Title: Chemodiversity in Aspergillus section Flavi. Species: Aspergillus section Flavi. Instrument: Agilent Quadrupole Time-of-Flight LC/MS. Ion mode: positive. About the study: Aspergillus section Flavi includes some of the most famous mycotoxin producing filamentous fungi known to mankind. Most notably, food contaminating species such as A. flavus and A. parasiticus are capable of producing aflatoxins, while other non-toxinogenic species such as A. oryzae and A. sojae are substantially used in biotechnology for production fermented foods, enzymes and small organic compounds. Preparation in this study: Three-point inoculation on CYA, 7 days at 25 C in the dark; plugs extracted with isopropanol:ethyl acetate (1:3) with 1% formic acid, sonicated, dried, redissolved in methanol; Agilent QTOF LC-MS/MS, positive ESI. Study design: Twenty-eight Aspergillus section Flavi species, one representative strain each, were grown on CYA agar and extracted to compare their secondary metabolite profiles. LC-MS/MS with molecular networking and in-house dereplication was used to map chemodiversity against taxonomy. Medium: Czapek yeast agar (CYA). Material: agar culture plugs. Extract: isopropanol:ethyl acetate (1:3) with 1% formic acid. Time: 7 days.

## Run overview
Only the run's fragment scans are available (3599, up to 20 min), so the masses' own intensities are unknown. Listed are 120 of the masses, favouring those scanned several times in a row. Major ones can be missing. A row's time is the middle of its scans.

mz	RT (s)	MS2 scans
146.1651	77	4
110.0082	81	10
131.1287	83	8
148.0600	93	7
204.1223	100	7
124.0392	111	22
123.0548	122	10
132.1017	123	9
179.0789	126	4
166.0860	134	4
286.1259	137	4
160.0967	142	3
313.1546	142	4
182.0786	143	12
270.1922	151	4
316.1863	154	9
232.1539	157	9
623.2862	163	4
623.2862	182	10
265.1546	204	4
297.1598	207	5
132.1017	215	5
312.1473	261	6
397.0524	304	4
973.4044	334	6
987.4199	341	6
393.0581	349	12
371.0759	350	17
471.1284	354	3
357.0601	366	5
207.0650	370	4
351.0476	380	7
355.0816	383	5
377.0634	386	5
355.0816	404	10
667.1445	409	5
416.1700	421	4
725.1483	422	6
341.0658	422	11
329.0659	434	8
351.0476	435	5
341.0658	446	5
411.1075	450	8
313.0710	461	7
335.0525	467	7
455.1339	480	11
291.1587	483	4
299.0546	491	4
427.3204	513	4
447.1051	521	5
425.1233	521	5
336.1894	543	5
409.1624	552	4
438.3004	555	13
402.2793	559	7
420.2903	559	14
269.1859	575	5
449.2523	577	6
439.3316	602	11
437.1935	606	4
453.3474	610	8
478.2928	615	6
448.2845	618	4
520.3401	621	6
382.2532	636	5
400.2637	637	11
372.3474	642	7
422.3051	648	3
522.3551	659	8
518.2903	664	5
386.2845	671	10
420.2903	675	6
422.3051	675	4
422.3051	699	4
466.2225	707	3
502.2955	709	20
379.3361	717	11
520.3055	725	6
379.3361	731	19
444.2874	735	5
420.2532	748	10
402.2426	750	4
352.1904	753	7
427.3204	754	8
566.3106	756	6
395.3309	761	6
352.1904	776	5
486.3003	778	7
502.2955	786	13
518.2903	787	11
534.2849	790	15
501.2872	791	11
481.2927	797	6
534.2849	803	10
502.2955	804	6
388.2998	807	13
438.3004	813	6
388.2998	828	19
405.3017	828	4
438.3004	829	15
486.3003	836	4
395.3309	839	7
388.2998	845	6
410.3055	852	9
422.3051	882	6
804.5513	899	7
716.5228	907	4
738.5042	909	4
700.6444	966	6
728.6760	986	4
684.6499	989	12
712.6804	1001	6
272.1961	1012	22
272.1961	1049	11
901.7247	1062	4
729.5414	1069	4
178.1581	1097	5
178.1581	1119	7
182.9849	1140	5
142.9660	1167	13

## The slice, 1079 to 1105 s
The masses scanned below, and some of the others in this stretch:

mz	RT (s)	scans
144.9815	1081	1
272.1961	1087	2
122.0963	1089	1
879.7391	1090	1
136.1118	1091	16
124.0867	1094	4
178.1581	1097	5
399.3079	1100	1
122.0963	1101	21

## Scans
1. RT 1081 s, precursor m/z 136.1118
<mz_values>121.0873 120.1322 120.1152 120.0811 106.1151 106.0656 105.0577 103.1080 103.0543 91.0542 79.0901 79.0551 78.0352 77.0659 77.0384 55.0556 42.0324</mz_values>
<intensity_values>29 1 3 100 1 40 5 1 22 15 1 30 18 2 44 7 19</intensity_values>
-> The ion is C9H14N+. A better scan would help confirm this.
Peak formulas, by exact mass:
- 120.0811 = C8H10N+ (CH4 lost)
- 106.0656 = C7H8N+ (C2H6 lost)
- 91.0542 = C7H7+ (C2H7N lost)
- 77.0384 = C6H5+ (C3H9N lost)

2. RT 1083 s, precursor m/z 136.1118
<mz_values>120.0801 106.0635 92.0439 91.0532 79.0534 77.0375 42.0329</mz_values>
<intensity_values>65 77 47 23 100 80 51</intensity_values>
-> The ion is C9H14N+. A better scan would help confirm this.
Peak formulas, by exact mass:
- 120.0801 = C8H10N+ (CH4 lost)
- 91.0532 = C7H7+ (C2H7N lost)
- 79.0534 = C6H7+ (C3H7N lost)
- 77.0375 = C6H5+ (C3H9N lost)
- 42.0329 = C2H4N+ (C7H10 lost)

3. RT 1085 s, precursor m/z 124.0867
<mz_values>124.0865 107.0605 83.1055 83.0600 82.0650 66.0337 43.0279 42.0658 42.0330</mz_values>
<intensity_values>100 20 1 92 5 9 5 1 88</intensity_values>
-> The ion is C6H10N3+.
Peak formulas, by exact mass:
- 124.0865 = precursor
- 107.0605 = C6H7N2+ (NH3 lost)
- 83.0600 = C4H7N2+ (C2H3N lost)
- 82.0650 = C5H8N+ (CH2N2 lost)
- 66.0337 = C4H4N+ (C2H6N2 lost)
- 42.0330 = C2H4N+ (C4H6N2 lost)

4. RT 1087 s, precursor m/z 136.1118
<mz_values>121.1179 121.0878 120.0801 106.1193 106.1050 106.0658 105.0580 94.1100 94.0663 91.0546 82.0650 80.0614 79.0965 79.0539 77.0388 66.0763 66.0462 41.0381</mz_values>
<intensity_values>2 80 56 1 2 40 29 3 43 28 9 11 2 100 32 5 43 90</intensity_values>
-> The ion is C9H14N+.
Peak formulas, by exact mass:
- 121.0878 = C8H11N+•
- 120.0801 = C8H10N+ (CH4 lost)
- 106.0658 = C7H8N+ (C2H6 lost)
- 91.0546 = C7H7+ (C2H7N lost)
- 82.0650 = C5H8N+ (C4H6 lost)
- 79.0539 = C6H7+ (C3H7N lost)
- 77.0388 = C6H5+ (C3H9N lost)
- 41.0381 = C3H5+ (C6H9N lost)

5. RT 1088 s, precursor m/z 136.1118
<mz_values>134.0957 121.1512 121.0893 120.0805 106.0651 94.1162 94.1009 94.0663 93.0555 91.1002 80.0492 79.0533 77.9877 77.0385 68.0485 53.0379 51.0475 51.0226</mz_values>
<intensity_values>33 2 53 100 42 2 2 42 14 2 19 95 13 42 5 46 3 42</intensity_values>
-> The ion is C9H14N+.
Peak formulas, by exact mass:
- 121.0893 = C8H11N+•
- 120.0805 = C8H10N+ (CH4 lost)
- 106.0651 = C7H8N+ (C2H6 lost)
- 80.0492 = C5H6N+ (C4H8 lost)
- 79.0533 = C6H7+ (C3H7N lost)
- 77.0385 = C6H5+ (C3H9N lost)
- 68.0485 = C4H6N+ (C5H8 lost)
- 53.0379 = C4H5+ (C5H9N lost)
- 51.0226 = C4H3+ (C5H11N lost)

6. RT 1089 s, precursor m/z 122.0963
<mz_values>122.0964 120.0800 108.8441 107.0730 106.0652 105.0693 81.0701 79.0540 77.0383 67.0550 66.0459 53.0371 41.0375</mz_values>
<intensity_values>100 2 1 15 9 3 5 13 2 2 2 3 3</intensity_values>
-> The ion is C8H12N+.
Peak formulas, by exact mass:
- 122.0964 = precursor
- 107.0730 = C7H9N+•
- 106.0652 = C7H8N+ (CH4 lost)
- 105.0693 = C8H9+ (NH3 lost)
- 81.0701 = C6H9+ (C2H3N lost)
- 79.0540 = C6H7+ (C2H5N lost)
- 77.0383 = C6H5+ (C2H7N lost)
- 67.0550 = C5H7+ (C3H5N lost)

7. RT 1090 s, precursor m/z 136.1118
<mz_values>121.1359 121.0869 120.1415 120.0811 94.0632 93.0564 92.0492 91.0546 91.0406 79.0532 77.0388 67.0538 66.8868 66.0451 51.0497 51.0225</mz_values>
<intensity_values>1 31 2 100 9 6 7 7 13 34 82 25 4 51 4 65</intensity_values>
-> The ion is C9H14N+.
Peak formulas, by exact mass:
- 120.0811 = C8H10N+ (CH4 lost)
- 92.0492 = C6H6N+ (C3H8 lost)
- 91.0546 = C7H7+ (C2H7N lost)
- 79.0532 = C6H7+ (C3H7N lost)
- 77.0388 = C6H5+ (C3H9N lost)
- 67.0538 = C5H7+ (C4H7N lost)
- 51.0225 = C4H3+ (C5H11N lost)

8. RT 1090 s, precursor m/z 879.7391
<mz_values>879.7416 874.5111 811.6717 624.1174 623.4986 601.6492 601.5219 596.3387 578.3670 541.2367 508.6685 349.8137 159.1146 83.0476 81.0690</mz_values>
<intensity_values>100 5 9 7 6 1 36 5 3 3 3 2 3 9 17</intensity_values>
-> The ion is C55H100NaO6+. A better scan would help confirm this.

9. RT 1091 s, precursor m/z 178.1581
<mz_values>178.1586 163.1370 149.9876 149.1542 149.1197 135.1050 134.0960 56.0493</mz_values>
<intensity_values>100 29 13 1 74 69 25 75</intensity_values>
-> Best ion formula, uncertain: C12H20N+. A better scan would help confirm this.
Peak formulas, by exact mass:
- 178.1586 = precursor
- 149.1197 = C10H15N+•
- 134.0960 = C9H12N+ (C3H8 lost)
- 56.0493 = C3H6N+

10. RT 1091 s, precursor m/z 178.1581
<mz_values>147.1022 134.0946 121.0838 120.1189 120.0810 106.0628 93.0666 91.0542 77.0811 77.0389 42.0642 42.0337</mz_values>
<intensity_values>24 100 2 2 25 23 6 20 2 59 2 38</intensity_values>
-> The ion is C12H20N+. A better scan would help confirm this. Much of the strong signal is not assigned to this ion.

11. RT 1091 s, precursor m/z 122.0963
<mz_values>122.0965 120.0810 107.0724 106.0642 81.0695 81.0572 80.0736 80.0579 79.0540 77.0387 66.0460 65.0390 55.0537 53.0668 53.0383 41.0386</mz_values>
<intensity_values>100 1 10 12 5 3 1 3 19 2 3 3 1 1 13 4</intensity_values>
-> The ion is C8H12N+. Likely class: Pyridines and derivatives.
Peak formulas, by exact mass:
- 122.0965 = precursor
- 107.0724 = C7H9N+•
- 106.0642 = C7H8N+ (CH4 lost)
- 81.0695 = C6H9+ (C2H3N lost)
- 79.0540 = C6H7+ (C2H5N lost)
- 77.0387 = C6H5+ (C2H7N lost)
- 65.0390 = C5H5+ (C3H7N lost)
- 55.0537 = C4H7+ (C4H5N lost)
- 53.0383 = C4H5+ (C4H7N lost)
- 41.0386 = C3H5+ (C5H7N lost)

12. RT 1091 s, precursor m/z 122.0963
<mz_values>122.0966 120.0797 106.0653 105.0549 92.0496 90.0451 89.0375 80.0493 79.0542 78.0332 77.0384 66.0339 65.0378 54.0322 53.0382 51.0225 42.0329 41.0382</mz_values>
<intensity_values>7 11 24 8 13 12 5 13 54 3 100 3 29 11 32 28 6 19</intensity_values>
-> Ion C8H12N+, likely [M+H]+ of C8H11N; structure open.
Structure candidates for C8H11N [M+H]+, most likely first:
- 0.28 2,4,6-Trimethylpyridine, Cc1cc(C)nc(C)c1
- 0.06 2,3,6-trimethylpyridine, Cc1ccc(C)c(C)n1
- 0.04 2,3,5-Trimethylpyridine, Cc1cnc(C)c(C)c1
- 0.62 none of these
Peak formulas, by exact mass:
- 122.0966 = precursor
- 106.0653 = C7H8N+ (CH4 lost)
- 92.0496 = C6H6N+ (C2H6 lost)
- 80.0493 = C5H6N+ (C3H6 lost)
- 79.0542 = C6H7+ (C2H5N lost)
- 77.0384 = C6H5+ (C2H7N lost)
- 65.0378 = C5H5+ (C3H7N lost)
- 53.0382 = C4H5+ (C4H7N lost)
- 51.0225 = C4H3+ (C4H9N lost)
- 42.0329 = C2H4N+ (C6H8 lost)
- 41.0382 = C3H5+ (C5H7N lost)

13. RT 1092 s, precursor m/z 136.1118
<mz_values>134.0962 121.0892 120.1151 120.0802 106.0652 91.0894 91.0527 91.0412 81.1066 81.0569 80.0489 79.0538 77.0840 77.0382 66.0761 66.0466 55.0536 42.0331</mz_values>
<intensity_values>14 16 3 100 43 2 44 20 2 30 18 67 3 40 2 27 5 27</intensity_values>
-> The ion is C9H14N+.
Peak formulas, by exact mass:
- 121.0892 = C8H11N+•
- 120.0802 = C8H10N+ (CH4 lost)
- 106.0652 = C7H8N+ (C2H6 lost)
- 80.0489 = C5H6N+ (C4H8 lost)
- 79.0538 = C6H7+ (C3H7N lost)
- 77.0382 = C6H5+ (C3H9N lost)
- 55.0536 = C4H7+ (C5H7N lost)
- 42.0331 = C2H4N+ (C7H10 lost)

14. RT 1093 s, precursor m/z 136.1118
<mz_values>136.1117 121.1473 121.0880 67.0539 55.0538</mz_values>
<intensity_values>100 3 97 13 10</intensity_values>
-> The ion is C9H14N+.
Peak formulas, by exact mass:
- 136.1117 = precursor
- 121.0880 = C8H11N+•
- 67.0539 = C5H7+ (C4H7N lost)
- 55.0538 = C4H7+ (C5H7N lost)

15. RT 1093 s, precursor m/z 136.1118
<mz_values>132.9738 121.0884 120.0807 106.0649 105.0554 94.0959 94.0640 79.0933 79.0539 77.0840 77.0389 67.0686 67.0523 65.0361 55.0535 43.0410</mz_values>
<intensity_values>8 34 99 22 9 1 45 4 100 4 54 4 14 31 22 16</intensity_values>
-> The ion is C9H14N+.
Peak formulas, by exact mass:
- 121.0884 = C8H11N+•
- 120.0807 = C8H10N+ (CH4 lost)
- 106.0649 = C7H8N+ (C2H6 lost)
- 94.0640 = C6H8N+ (C3H6 lost)
- 79.0539 = C6H7+ (C3H7N lost)
- 77.0389 = C6H5+ (C3H9N lost)
- 55.0535 = C4H7+ (C5H7N lost)

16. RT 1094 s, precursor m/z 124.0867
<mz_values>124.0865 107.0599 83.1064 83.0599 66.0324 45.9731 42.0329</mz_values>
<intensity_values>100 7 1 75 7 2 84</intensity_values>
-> The ion is C6H10N3+. A better scan would help confirm this.
Peak formulas, by exact mass:
- 124.0865 = precursor
- 107.0599 = C6H7N2+ (NH3 lost)
- 83.0599 = C4H7N2+ (C2H3N lost)
- 42.0329 = C2H4N+ (C4H6N2 lost)

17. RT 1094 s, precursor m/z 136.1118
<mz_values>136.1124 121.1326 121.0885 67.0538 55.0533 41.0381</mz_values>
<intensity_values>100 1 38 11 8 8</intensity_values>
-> The ion is C9H14N+.
Peak formulas, by exact mass:
- 136.1124 = precursor
- 121.0885 = C8H11N+•
- 67.0538 = C5H7+ (C4H7N lost)
- 55.0533 = C4H7+ (C5H7N lost)
- 41.0381 = C3H5+ (C6H9N lost)

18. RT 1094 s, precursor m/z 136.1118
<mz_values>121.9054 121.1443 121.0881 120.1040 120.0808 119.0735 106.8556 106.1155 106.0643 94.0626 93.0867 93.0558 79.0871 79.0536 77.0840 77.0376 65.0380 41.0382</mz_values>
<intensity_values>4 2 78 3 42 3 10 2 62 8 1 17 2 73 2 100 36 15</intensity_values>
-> The ion is C9H14N+.
Peak formulas, by exact mass:
- 121.0881 = C8H11N+•
- 120.0808 = C8H10N+ (CH4 lost)
- 106.0643 = C7H8N+ (C2H6 lost)
- 79.0536 = C6H7+ (C3H7N lost)
- 77.0376 = C6H5+ (C3H9N lost)
- 65.0380 = C5H5+ (C4H9N lost)
- 41.0382 = C3H5+ (C6H9N lost)

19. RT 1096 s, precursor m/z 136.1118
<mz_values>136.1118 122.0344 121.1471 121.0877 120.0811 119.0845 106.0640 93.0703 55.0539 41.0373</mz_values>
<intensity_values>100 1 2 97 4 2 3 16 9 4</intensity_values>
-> The ion is C9H14N+.
Peak formulas, by exact mass:
- 136.1118 = precursor
- 121.0877 = C8H11N+•
- 93.0703 = C7H9+ (C2H5N lost)
- 55.0539 = C4H7+ (C5H7N lost)

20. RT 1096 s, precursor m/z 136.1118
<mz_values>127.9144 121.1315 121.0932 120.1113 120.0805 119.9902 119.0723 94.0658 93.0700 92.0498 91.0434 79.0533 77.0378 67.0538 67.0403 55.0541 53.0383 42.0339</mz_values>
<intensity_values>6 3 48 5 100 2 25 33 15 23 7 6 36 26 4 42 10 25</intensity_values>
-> The ion is C9H14N+.
Peak formulas, by exact mass:
- 120.0805 = C8H10N+ (CH4 lost)
- 94.0658 = C6H8N+ (C3H6 lost)
- 93.0700 = C7H9+ (C2H5N lost)
- 92.0498 = C6H6N+ (C3H8 lost)
- 79.0533 = C6H7+ (C3H7N lost)
- 77.0378 = C6H5+ (C3H9N lost)
- 67.0538 = C5H7+ (C4H7N lost)
- 55.0541 = C4H7+ (C5H7N lost)
- 53.0383 = C4H5+ (C5H9N lost)
- 42.0339 = C2H4N+ (C7H10 lost)

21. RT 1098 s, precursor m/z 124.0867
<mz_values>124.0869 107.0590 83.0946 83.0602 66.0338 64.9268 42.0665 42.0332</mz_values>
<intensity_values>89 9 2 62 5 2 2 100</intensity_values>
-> The ion is C6H10N3+.
Peak formulas, by exact mass:
- 124.0869 = precursor
- 83.0602 = C4H7N2+ (C2H3N lost)
- 66.0338 = C4H4N+ (C2H6N2 lost)
- 42.0332 = C2H4N+ (C4H6N2 lost)

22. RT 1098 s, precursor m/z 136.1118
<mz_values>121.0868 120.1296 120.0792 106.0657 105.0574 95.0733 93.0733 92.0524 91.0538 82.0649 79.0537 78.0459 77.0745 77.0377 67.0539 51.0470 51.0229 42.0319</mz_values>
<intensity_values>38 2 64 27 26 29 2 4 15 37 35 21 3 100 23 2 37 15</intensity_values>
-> The ion is C9H14N+.
Peak formulas, by exact mass:
- 106.0657 = C7H8N+ (C2H6 lost)
- 91.0538 = C7H7+ (C2H7N lost)
- 82.0649 = C5H8N+ (C4H6 lost)
- 79.0537 = C6H7+ (C3H7N lost)
- 78.0459 = C6H6+•
- 77.0377 = C6H5+ (C3H9N lost)
- 67.0539 = C5H7+ (C4H7N lost)
- 51.0229 = C4H3+ (C5H11N lost)

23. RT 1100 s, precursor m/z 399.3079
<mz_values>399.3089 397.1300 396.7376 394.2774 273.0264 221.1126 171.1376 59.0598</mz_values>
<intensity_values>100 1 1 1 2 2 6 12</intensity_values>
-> Small ions: 171.1376 C10H19O2+, 59.0598 C2H7N2+. No confident formula. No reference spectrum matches.

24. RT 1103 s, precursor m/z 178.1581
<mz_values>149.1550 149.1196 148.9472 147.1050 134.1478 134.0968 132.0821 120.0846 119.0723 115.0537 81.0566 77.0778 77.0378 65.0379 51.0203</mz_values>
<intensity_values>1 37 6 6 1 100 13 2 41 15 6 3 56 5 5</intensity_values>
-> Ion C12H20N+, likely [M+H]+ of C12H19N; structure open.
Peak formulas, by exact mass:
- 149.1196 = C10H15N+•
- 134.0968 = C9H12N+ (C3H8 lost)
- 77.0378 = C6H5+
- 65.0379 = C5H5+

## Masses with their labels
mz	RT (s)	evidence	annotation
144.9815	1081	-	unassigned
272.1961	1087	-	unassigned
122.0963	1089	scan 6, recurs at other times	C8H12N+ (perhaps background, or a peak's tail)
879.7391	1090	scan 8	probably C55H100NaO6+
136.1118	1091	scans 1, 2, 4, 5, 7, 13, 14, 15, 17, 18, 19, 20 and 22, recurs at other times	probably C9H14N+ (perhaps background, or a peak's tail)
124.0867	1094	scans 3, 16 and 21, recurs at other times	C6H10N3+ (perhaps background, or a peak's tail)
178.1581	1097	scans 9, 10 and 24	probably C12H19N [M+H]+
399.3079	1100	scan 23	unassigned
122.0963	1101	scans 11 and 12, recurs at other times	probably C8H11N [M+H]+ (perhaps background, or a peak's tail)